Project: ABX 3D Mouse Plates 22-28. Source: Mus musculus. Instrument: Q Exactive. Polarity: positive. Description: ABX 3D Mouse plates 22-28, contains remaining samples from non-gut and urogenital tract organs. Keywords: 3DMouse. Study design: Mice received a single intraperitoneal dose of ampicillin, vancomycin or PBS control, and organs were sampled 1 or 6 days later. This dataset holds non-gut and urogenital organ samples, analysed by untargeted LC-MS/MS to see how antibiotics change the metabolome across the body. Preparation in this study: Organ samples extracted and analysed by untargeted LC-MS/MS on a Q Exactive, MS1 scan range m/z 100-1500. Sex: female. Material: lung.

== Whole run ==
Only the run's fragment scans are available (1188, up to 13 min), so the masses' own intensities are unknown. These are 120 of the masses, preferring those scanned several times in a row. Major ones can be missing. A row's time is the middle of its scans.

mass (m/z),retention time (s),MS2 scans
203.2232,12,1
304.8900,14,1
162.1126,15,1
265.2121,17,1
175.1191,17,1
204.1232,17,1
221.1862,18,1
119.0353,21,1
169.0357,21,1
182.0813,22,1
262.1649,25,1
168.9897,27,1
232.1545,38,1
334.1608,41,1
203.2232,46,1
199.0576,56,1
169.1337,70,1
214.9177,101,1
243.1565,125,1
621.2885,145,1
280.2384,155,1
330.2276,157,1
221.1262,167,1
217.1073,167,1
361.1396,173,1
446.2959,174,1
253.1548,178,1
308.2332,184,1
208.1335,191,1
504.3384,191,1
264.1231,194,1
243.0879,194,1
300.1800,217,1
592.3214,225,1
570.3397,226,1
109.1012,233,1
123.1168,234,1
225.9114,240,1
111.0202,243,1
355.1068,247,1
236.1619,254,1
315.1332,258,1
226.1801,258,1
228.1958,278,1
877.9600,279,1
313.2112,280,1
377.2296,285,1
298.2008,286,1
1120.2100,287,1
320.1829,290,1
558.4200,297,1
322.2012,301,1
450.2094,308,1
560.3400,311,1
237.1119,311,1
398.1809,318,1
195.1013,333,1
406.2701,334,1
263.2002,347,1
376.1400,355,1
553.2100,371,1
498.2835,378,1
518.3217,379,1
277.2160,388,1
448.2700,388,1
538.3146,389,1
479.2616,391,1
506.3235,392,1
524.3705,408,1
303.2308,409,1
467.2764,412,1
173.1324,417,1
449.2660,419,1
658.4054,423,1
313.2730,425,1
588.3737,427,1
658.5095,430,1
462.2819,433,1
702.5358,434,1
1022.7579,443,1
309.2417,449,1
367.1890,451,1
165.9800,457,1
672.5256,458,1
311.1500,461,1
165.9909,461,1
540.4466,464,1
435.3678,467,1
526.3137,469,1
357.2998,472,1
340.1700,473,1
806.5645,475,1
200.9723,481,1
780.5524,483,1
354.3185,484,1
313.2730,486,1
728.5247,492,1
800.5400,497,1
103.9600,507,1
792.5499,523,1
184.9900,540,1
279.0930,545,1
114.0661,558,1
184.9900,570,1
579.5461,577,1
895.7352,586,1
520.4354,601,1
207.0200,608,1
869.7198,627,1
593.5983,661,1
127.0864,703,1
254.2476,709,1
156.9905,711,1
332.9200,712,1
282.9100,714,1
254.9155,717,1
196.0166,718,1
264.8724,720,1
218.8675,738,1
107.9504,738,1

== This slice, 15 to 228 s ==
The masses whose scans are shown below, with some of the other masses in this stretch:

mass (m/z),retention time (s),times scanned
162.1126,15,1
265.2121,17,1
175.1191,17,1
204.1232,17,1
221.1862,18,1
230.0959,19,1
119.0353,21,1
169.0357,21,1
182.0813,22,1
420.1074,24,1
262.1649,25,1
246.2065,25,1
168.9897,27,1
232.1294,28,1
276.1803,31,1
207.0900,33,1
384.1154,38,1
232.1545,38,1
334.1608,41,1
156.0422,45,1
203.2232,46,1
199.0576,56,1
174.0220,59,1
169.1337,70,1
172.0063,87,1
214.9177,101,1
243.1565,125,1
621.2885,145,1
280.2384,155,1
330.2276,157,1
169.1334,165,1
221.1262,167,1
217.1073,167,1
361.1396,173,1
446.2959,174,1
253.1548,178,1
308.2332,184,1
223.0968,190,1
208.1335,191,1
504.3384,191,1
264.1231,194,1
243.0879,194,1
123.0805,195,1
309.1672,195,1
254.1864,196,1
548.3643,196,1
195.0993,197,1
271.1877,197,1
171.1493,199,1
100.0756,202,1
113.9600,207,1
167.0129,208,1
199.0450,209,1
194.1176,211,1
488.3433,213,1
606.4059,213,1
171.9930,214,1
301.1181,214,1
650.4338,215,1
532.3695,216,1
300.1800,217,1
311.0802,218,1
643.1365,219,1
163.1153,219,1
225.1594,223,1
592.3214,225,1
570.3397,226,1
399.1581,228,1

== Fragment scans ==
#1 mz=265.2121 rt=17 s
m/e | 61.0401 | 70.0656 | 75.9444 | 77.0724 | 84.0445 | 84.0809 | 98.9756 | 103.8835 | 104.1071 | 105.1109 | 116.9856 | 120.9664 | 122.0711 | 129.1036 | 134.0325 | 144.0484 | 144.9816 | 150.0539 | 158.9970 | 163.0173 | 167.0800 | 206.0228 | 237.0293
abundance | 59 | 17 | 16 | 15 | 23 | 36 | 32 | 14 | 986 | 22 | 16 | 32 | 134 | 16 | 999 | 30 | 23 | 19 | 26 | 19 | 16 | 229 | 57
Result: Small ions: 122.0711 C6H8N3+, 104.1071 C5H14NO+. Commonly read as 104.1071 (choline), though other structures fit. No formula scored well. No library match.

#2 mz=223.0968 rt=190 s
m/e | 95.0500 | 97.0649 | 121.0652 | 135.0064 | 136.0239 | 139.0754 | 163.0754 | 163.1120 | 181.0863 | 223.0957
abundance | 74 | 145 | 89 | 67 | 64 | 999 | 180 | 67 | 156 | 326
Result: C12H15O4+; most likely C12H14O4 as [M+H]+. No structure assigned.
Peaks:
- 223.0957 precursor
- 181.0863 C10H13O3+
- 163.0754 C10H11O2+
- 139.0754 C8H11O2+
- 121.0652 C8H9O+
- 97.0649 C6H9O+
- 95.0500 C6H7O+

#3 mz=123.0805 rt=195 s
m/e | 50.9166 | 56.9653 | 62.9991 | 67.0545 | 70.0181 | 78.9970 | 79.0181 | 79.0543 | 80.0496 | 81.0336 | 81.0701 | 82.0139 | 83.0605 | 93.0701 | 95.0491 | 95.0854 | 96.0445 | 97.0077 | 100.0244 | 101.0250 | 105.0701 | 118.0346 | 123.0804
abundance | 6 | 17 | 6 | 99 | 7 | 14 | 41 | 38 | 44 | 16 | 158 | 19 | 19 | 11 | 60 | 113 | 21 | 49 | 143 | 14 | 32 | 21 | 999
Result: C8H11O+; most likely C8H10O as [M+H]+. No structure assigned. A better scan would help confirm this.
Peaks:
- 123.0804 precursor
- 105.0701 C8H9+
- 95.0854 C7H11+
- 95.0491 C6H7O+
- 93.0701 C7H9+
- 81.0701 C6H9+
- 81.0336 C5H5O+
- 79.0543 C6H7+
- 79.0181 C5H3O+
- 67.0545 C5H7+
Possible structures for C8H10O [M+H]+ (probability):
- 0.06 4-Ethylphenol, CCc1ccc(O)cc1
- 0.04 1-Phenylethanol, CC(O)c1ccccc1
- 0.03 2-Ethylphenol, CCc1ccccc1O
- 0.03 2-Methylbenzyl alcohol, Cc1ccccc1CO
- 0.84 something else

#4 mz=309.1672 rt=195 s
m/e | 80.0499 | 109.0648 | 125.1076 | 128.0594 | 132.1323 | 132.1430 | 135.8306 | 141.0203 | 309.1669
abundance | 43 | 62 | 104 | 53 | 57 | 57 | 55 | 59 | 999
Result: Tentative composition C15H26NaO5+. A better scan would help confirm this.

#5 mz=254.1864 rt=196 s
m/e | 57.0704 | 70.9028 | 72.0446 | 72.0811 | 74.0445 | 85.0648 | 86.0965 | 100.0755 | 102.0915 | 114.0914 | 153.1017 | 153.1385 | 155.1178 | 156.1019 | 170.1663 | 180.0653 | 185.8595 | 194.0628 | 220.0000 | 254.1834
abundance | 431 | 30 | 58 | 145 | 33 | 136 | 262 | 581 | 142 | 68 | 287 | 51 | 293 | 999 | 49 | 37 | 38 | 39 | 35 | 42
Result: Candidate ion formulas, none certain: C13H24N3O2+, score 0.74. Assuming C13H24N3O2+: assigned product ions: 156.1019 C8H14NO2+, 155.1178 C8H15N2O+, 153.1385 C9H17N2+, 153.1017 C8H13N2O+, 114.0914 C6H12NO+, 102.0915 C5H12NO+, 100.0755 C5H10NO+, 86.0965 C5H12N+, 85.0648 C5H9O+, 72.0811 C4H10N+, 72.0446 C3H6NO+, 57.0704 C4H9+. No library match.

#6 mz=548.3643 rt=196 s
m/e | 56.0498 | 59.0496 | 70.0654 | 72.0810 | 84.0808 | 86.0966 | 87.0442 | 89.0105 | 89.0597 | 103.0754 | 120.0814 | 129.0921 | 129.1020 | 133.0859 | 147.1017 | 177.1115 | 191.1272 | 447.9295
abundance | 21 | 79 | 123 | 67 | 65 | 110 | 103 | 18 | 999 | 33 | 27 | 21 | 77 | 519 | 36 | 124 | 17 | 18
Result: Tentative composition C24H54NO12+.
Peaks:
- 177.1115 C8H17O4+
- 133.0859 C6H13O3+
- 89.0597 C4H9O2+
- 87.0442 C4H7O2+
- 86.0966 C5H12N+
- 84.0808 C5H10N+
- 72.0810 C4H10N+
- 70.0654 C4H8N+
- 59.0496 C3H7O+

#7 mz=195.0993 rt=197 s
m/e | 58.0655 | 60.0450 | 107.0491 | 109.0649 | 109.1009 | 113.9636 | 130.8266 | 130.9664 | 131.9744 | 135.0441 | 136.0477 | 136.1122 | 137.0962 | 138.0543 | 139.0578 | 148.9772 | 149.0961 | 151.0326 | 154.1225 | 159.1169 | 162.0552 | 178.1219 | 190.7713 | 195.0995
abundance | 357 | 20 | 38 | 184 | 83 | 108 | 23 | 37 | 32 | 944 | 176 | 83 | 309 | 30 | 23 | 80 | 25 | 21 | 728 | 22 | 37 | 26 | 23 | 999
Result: The ion is C9H16NaO3+. Another ion of the same compound would help confirm this.

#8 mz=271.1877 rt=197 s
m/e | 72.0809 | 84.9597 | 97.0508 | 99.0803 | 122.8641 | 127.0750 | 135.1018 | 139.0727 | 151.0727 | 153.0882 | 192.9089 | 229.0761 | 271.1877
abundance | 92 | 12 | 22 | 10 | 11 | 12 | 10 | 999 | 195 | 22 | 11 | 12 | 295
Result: Small ions: 72.0809 C4H10N+. No formula scored well. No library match.

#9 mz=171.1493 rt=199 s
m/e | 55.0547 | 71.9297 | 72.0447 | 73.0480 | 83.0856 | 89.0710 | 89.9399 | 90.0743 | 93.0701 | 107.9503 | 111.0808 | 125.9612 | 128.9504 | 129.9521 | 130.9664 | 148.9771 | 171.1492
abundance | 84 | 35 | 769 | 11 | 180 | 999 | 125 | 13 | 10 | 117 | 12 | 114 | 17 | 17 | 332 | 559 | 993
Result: [M+H]+ of C9H18N2O; best candidate, uncertain: 3-Cyclohexyl-1,1-dimethylurea, CN(C)C(=O)NC1CCCCC1.
Peaks:
- 171.1492 precursor
- 89.0710 C3H9N2O+
- 83.0856 C6H11+
- 72.0447 C3H6NO+
- 55.0547 C4H7+
Possible structures for C9H18N2O [M+H]+ (probability):
- 0.60 3-Cyclohexyl-1,1-dimethylurea, CN(C)C(=O)NC1CCCCC1
- 0.40 something else

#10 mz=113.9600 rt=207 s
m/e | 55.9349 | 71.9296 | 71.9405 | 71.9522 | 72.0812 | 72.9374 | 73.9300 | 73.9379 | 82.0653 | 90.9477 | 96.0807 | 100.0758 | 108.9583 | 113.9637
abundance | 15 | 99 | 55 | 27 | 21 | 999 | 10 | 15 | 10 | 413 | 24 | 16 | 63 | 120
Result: Likely inorganic or metal-containing ion.

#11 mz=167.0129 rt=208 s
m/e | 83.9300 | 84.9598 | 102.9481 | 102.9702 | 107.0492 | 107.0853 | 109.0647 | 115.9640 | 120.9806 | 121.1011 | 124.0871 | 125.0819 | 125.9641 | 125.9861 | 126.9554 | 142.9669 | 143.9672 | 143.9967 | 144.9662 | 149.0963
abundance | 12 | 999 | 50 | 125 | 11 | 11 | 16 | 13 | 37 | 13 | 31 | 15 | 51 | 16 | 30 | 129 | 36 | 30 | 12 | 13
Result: Likely inorganic or metal-containing ion.

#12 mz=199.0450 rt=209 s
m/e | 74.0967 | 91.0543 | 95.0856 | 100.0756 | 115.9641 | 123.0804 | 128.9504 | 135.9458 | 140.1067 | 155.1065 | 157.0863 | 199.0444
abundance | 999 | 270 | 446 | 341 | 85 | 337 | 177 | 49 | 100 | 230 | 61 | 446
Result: No formula scored well. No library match.

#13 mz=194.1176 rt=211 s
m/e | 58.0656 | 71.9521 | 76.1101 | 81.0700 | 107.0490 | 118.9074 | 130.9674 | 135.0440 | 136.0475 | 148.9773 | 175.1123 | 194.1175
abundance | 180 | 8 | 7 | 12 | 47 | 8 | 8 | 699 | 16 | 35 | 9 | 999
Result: [M]+ of C11H16NO2; best candidate, uncertain: (4-carboxyphenyl)methyl-trimethylazanium, C[N+](C)(C)Cc1ccc(C(=O)O)cc1.
Peaks:
- 194.1175 precursor
- 135.0440 C8H7O2+
- 107.0490 C7H7O+
- 58.0656 C3H8N+
Possible structures for C11H16NO2 [M]+ (probability):
- 0.58 (4-carboxyphenyl)methyl-trimethylazanium, C[N+](C)(C)Cc1ccc(C(=O)O)cc1
- 0.06 (3-carboxyphenyl)methyl-trimethylazanium, C[N+](C)(C)Cc1cccc(C(=O)O)c1
- 0.36 something else

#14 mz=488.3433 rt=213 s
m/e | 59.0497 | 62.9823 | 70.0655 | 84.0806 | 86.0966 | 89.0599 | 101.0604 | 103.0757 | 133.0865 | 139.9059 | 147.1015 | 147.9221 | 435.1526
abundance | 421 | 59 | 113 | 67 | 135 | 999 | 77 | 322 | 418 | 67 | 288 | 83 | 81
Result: Tentative composition C22H50NO10+.
Peaks:
- 147.1015 C7H15O3+
- 133.0865 C6H13O3+
- 103.0757 C5H11O2+
- 101.0604 C5H9O2+
- 89.0599 C4H9O2+
- 59.0497 C3H7O+
Possible structures for C22H46O10 [M+NH4]+ (probability):
- 0.18 CCCOCCOCCOCCOCCOCCOCCOCCOCCOCCOC
- 0.04 COCCOCCOCCOCCOCCOCCOCCOCCOCCOC(C)C
- 0.78 something else

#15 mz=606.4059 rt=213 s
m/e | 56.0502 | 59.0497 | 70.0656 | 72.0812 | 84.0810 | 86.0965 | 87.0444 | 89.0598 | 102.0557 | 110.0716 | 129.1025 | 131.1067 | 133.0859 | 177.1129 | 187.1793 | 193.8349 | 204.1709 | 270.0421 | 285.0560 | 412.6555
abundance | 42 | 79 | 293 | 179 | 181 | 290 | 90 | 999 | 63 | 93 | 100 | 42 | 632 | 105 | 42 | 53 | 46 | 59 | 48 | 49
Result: Tentative composition C27H60NO13+.
Peaks:
- 177.1129 C8H17O4+
- 133.0859 C6H13O3+
- 131.1067 C7H15O2+
- 89.0598 C4H9O2+
- 87.0444 C4H7O2+
- 59.0497 C3H7O+

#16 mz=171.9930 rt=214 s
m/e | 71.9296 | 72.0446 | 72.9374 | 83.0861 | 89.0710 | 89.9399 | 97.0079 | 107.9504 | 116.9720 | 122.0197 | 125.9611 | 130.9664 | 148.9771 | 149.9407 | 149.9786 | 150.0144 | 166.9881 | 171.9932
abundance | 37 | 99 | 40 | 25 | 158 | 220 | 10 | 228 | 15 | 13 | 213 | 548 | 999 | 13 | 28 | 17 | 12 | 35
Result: Likely inorganic or metal-containing ion.

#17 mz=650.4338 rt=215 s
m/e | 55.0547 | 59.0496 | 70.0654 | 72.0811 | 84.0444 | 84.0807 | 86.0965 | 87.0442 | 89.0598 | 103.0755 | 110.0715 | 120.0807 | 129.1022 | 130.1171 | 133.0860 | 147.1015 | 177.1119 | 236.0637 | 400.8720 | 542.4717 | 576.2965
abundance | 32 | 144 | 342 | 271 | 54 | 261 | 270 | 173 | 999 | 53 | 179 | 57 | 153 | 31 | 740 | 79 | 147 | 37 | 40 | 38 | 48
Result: Tentative composition C29H64NO14+. Likely class: Organooxygen compounds. A better scan would help confirm this.
Peaks:
- 177.1119 C8H17O4+
- 147.1015 C7H15O3+
- 133.0860 C6H13O3+
- 103.0755 C5H11O2+
- 89.0598 C4H9O2+
- 87.0442 C4H7O2+
- 59.0496 C3H7O+

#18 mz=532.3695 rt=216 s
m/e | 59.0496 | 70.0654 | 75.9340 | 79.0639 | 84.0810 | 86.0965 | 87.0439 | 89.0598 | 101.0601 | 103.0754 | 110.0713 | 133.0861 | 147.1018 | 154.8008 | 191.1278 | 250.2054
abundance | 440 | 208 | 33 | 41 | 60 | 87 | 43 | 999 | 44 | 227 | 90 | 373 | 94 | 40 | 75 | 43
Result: Tentative composition C24H54NO11+. Likely class: Organooxygen compounds.
Peaks:
- 191.1278 C9H19O4+
- 147.1018 C7H15O3+
- 133.0861 C6H13O3+
- 103.0754 C5H11O2+
- 101.0601 C5H9O2+
- 89.0598 C4H9O2+
- 87.0439 C4H7O2+
- 59.0496 C3H7O+

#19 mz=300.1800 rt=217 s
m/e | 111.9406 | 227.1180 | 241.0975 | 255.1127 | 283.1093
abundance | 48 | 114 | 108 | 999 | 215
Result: Tentative composition C15H26NO5+. Another ion of the same compound would help confirm this. Much of the strong signal is not assigned to this ion.

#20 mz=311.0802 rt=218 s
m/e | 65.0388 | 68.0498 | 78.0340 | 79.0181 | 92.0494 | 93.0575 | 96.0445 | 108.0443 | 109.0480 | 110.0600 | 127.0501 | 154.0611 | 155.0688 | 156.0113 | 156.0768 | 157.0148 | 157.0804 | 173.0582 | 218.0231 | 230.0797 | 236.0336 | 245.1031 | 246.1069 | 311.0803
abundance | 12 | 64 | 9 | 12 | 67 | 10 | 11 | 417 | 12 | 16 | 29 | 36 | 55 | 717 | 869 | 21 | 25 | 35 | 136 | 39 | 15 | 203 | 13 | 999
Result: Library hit: Sulfadimethoxine; C12H14N4O4S; [M+H]+; COc1cc(NS(=O)(=O)c2ccc(N)cc2)nc(OC)n1. Alternative with the same formula: Sulfadoxine (COc1ncnc(NS(=O)(=O)c2ccc(N)cc2)c1OC). Class: Benzenoids / Benzene and substituted derivatives.
Peaks:
- 311.0803 precursor
- 245.1031 C12H13N4O2+
- 218.0231 C6H8N3O4S+
- 156.0768 C6H10N3O2+
- 156.0113 C6H6NO2S+
- 154.0611 C6H8N3O2+
- 127.0501 C5H7N2O2+
- 110.0600 C6H8NO+
- 108.0443 C6H6NO+
- 92.0494 C6H6N+
- 65.0388 C5H5+

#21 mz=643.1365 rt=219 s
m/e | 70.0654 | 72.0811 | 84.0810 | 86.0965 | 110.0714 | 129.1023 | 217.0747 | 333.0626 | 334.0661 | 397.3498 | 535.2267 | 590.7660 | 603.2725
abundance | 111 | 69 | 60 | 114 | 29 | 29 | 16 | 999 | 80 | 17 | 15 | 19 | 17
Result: Appears at about the same time as scan 20, and the two masses fit one molecule, C12H14N4O4S, as [M+H]+ there and [2M+Na]+ here. [2M+Na]+ of C12H14N4O4S, probably Sulfadimethoxine, COc1cc(NS(=O)(=O)c2ccc(N)cc2)nc(OC)n1. Likely class: Benzene and substituted derivatives. Another ion of the same compound would help confirm this.
Peaks:
- 86.0965 C5H12N+
- 84.0810 C5H10N+
- 72.0811 C4H10N+
- 70.0654 C4H8N+

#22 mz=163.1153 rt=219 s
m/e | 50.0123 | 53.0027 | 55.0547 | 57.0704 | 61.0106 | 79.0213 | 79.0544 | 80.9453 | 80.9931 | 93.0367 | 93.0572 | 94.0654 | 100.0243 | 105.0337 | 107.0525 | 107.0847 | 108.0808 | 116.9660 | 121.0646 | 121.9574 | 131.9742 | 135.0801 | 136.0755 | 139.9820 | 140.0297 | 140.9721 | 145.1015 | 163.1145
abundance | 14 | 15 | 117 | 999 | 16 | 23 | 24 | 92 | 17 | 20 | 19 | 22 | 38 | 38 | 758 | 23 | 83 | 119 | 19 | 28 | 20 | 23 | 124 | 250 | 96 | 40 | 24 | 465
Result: Tentative composition C8H19OS+. The call may need more than this one scan.
Peaks:
- 163.1145 precursor
- 107.0525 C4H11OS+
- 57.0704 C4H9+
- 55.0547 C4H7+

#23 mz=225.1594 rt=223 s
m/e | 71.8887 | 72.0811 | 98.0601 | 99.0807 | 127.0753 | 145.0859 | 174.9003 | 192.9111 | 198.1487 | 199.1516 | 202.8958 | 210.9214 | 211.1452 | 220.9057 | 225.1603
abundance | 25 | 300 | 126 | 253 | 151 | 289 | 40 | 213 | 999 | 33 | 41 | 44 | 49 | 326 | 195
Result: Neutral losses: HCN to 198.1487. Small ions: 127.0753 C7H11O2+, 99.0807 C6H11O+, 98.0601 C5H8NO+, 72.0811 C4H10N+. No formula scored well. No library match.

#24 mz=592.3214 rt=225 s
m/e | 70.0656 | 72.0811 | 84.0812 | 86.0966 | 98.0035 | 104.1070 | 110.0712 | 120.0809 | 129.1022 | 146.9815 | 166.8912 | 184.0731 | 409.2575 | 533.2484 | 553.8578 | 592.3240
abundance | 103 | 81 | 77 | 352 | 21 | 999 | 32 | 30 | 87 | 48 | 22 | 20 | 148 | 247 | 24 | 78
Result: Tentative composition C26H52NNaO10P+. Likely class: Glycerophospholipids.
Peaks:
- 592.3240 precursor
- 533.2484 C23H43NaO10P+
- 146.9815 C2H5NaO4P+
- 104.1070 C5H14NO+
- 86.0966 C5H12N+
- 84.0812 C5H10N+
- 72.0811 C4H10N+
- 70.0656 C4H8N+

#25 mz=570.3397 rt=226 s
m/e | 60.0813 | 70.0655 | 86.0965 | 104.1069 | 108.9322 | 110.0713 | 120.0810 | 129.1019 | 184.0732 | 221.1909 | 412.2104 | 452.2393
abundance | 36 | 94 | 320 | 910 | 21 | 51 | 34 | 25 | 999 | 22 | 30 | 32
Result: A weak lead: LPC 18:1;O3, C26H52NO10P, [M+H]+.
Peaks:
- 184.0732 C5H15NO4P+
- 104.1069 C5H14NO+
- 86.0965 C5H12N+
- 70.0655 C4H8N+

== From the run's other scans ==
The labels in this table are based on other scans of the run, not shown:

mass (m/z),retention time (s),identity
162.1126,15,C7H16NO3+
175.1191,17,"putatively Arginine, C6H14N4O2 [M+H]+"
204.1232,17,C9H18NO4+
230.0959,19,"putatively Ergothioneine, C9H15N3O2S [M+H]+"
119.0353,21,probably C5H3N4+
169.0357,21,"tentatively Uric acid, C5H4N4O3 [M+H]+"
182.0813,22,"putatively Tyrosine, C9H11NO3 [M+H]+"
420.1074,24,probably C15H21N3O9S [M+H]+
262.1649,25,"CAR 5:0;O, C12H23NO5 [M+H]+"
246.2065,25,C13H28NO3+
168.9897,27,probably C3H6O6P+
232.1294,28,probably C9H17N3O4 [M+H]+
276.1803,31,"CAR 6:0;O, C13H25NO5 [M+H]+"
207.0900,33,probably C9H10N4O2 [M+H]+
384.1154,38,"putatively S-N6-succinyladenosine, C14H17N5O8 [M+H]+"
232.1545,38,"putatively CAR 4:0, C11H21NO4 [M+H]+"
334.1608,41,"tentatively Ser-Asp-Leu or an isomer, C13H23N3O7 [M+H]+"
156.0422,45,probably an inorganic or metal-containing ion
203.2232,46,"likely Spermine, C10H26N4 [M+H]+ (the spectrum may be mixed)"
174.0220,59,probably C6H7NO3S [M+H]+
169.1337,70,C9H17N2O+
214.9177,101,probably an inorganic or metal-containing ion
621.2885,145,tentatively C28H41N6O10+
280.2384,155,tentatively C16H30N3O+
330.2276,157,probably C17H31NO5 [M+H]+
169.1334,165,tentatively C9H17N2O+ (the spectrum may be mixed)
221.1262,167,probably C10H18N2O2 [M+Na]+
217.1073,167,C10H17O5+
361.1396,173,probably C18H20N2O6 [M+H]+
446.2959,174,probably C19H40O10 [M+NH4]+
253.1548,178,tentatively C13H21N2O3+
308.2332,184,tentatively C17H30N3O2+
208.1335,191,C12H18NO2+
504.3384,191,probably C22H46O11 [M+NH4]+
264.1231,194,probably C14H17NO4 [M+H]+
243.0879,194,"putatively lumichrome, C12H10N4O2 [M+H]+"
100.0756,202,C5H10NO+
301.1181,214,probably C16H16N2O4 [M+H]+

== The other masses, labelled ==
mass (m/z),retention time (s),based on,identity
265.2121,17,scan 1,unknown
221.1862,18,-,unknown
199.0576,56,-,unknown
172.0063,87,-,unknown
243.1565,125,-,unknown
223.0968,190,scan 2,probably C12H14O4 [M+H]+
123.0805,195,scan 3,probably C8H10O [M+H]+
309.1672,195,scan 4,tentatively C15H26NaO5+
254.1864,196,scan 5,unknown
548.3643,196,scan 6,tentatively C24H54NO12+
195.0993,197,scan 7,probably C9H16NaO3+
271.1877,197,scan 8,unknown
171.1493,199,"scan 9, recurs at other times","tentatively 3-Cyclohexyl-1,1-dimethylurea, C9H18N2O [M+H]+ (perhaps background, or a peak's tail)"
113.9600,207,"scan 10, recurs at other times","probably an inorganic or metal-containing ion (perhaps background, or a peak's tail)"
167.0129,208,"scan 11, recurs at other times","probably an inorganic or metal-containing ion (perhaps background, or a peak's tail)"
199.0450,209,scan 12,unknown
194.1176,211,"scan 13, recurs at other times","tentatively (4-carboxyphenyl)methyl-trimethylazanium, C11H16NO2 [M]+, usually a lab contaminant (perhaps background, or a peak's tail)"
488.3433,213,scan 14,tentatively C22H50NO10+
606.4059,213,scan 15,"tentatively C27H60NO13+, in a PEG-type series, so probably a contaminant"
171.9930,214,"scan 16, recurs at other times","probably an inorganic or metal-containing ion (perhaps background, or a peak's tail)"
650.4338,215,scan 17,"tentatively C29H64NO14+, in a PEG-type series, so probably a contaminant"
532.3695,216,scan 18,tentatively C24H54NO11+
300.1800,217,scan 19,tentatively C15H26NO5+ (the spectrum may be mixed)
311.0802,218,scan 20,"putatively Sulfadimethoxine or an isomer, C12H14N4O4S [M+H]+, often an added standard"
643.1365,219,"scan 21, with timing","probably [2M+Na]+ of the molecule that gives 311.0802 (putatively Sulfadimethoxine or an isomer), often an added standard"
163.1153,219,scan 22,tentatively C8H19OS+
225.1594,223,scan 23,unknown
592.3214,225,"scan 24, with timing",probably [M+Na]+ of the molecule that gives 570.3397 (tentatively LPC 18:1;O3)
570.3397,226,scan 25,"tentatively LPC 18:1;O3, C26H52NO10P [M+H]+"
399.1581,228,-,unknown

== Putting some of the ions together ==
- At 218 s, 2 masses probably come from one molecule, putatively Sulfadimethoxine or an isomer (C12H14N4O4S), often an added standard: 311.0802 [M+H]+ and 643.1365 [2M+Na]+.
- At 226 s, 2 masses probably come from one molecule, tentatively LPC 18:1;O3 (C26H52NO10P): 570.3397 [M+H]+ and 592.3214 [M+Na]+.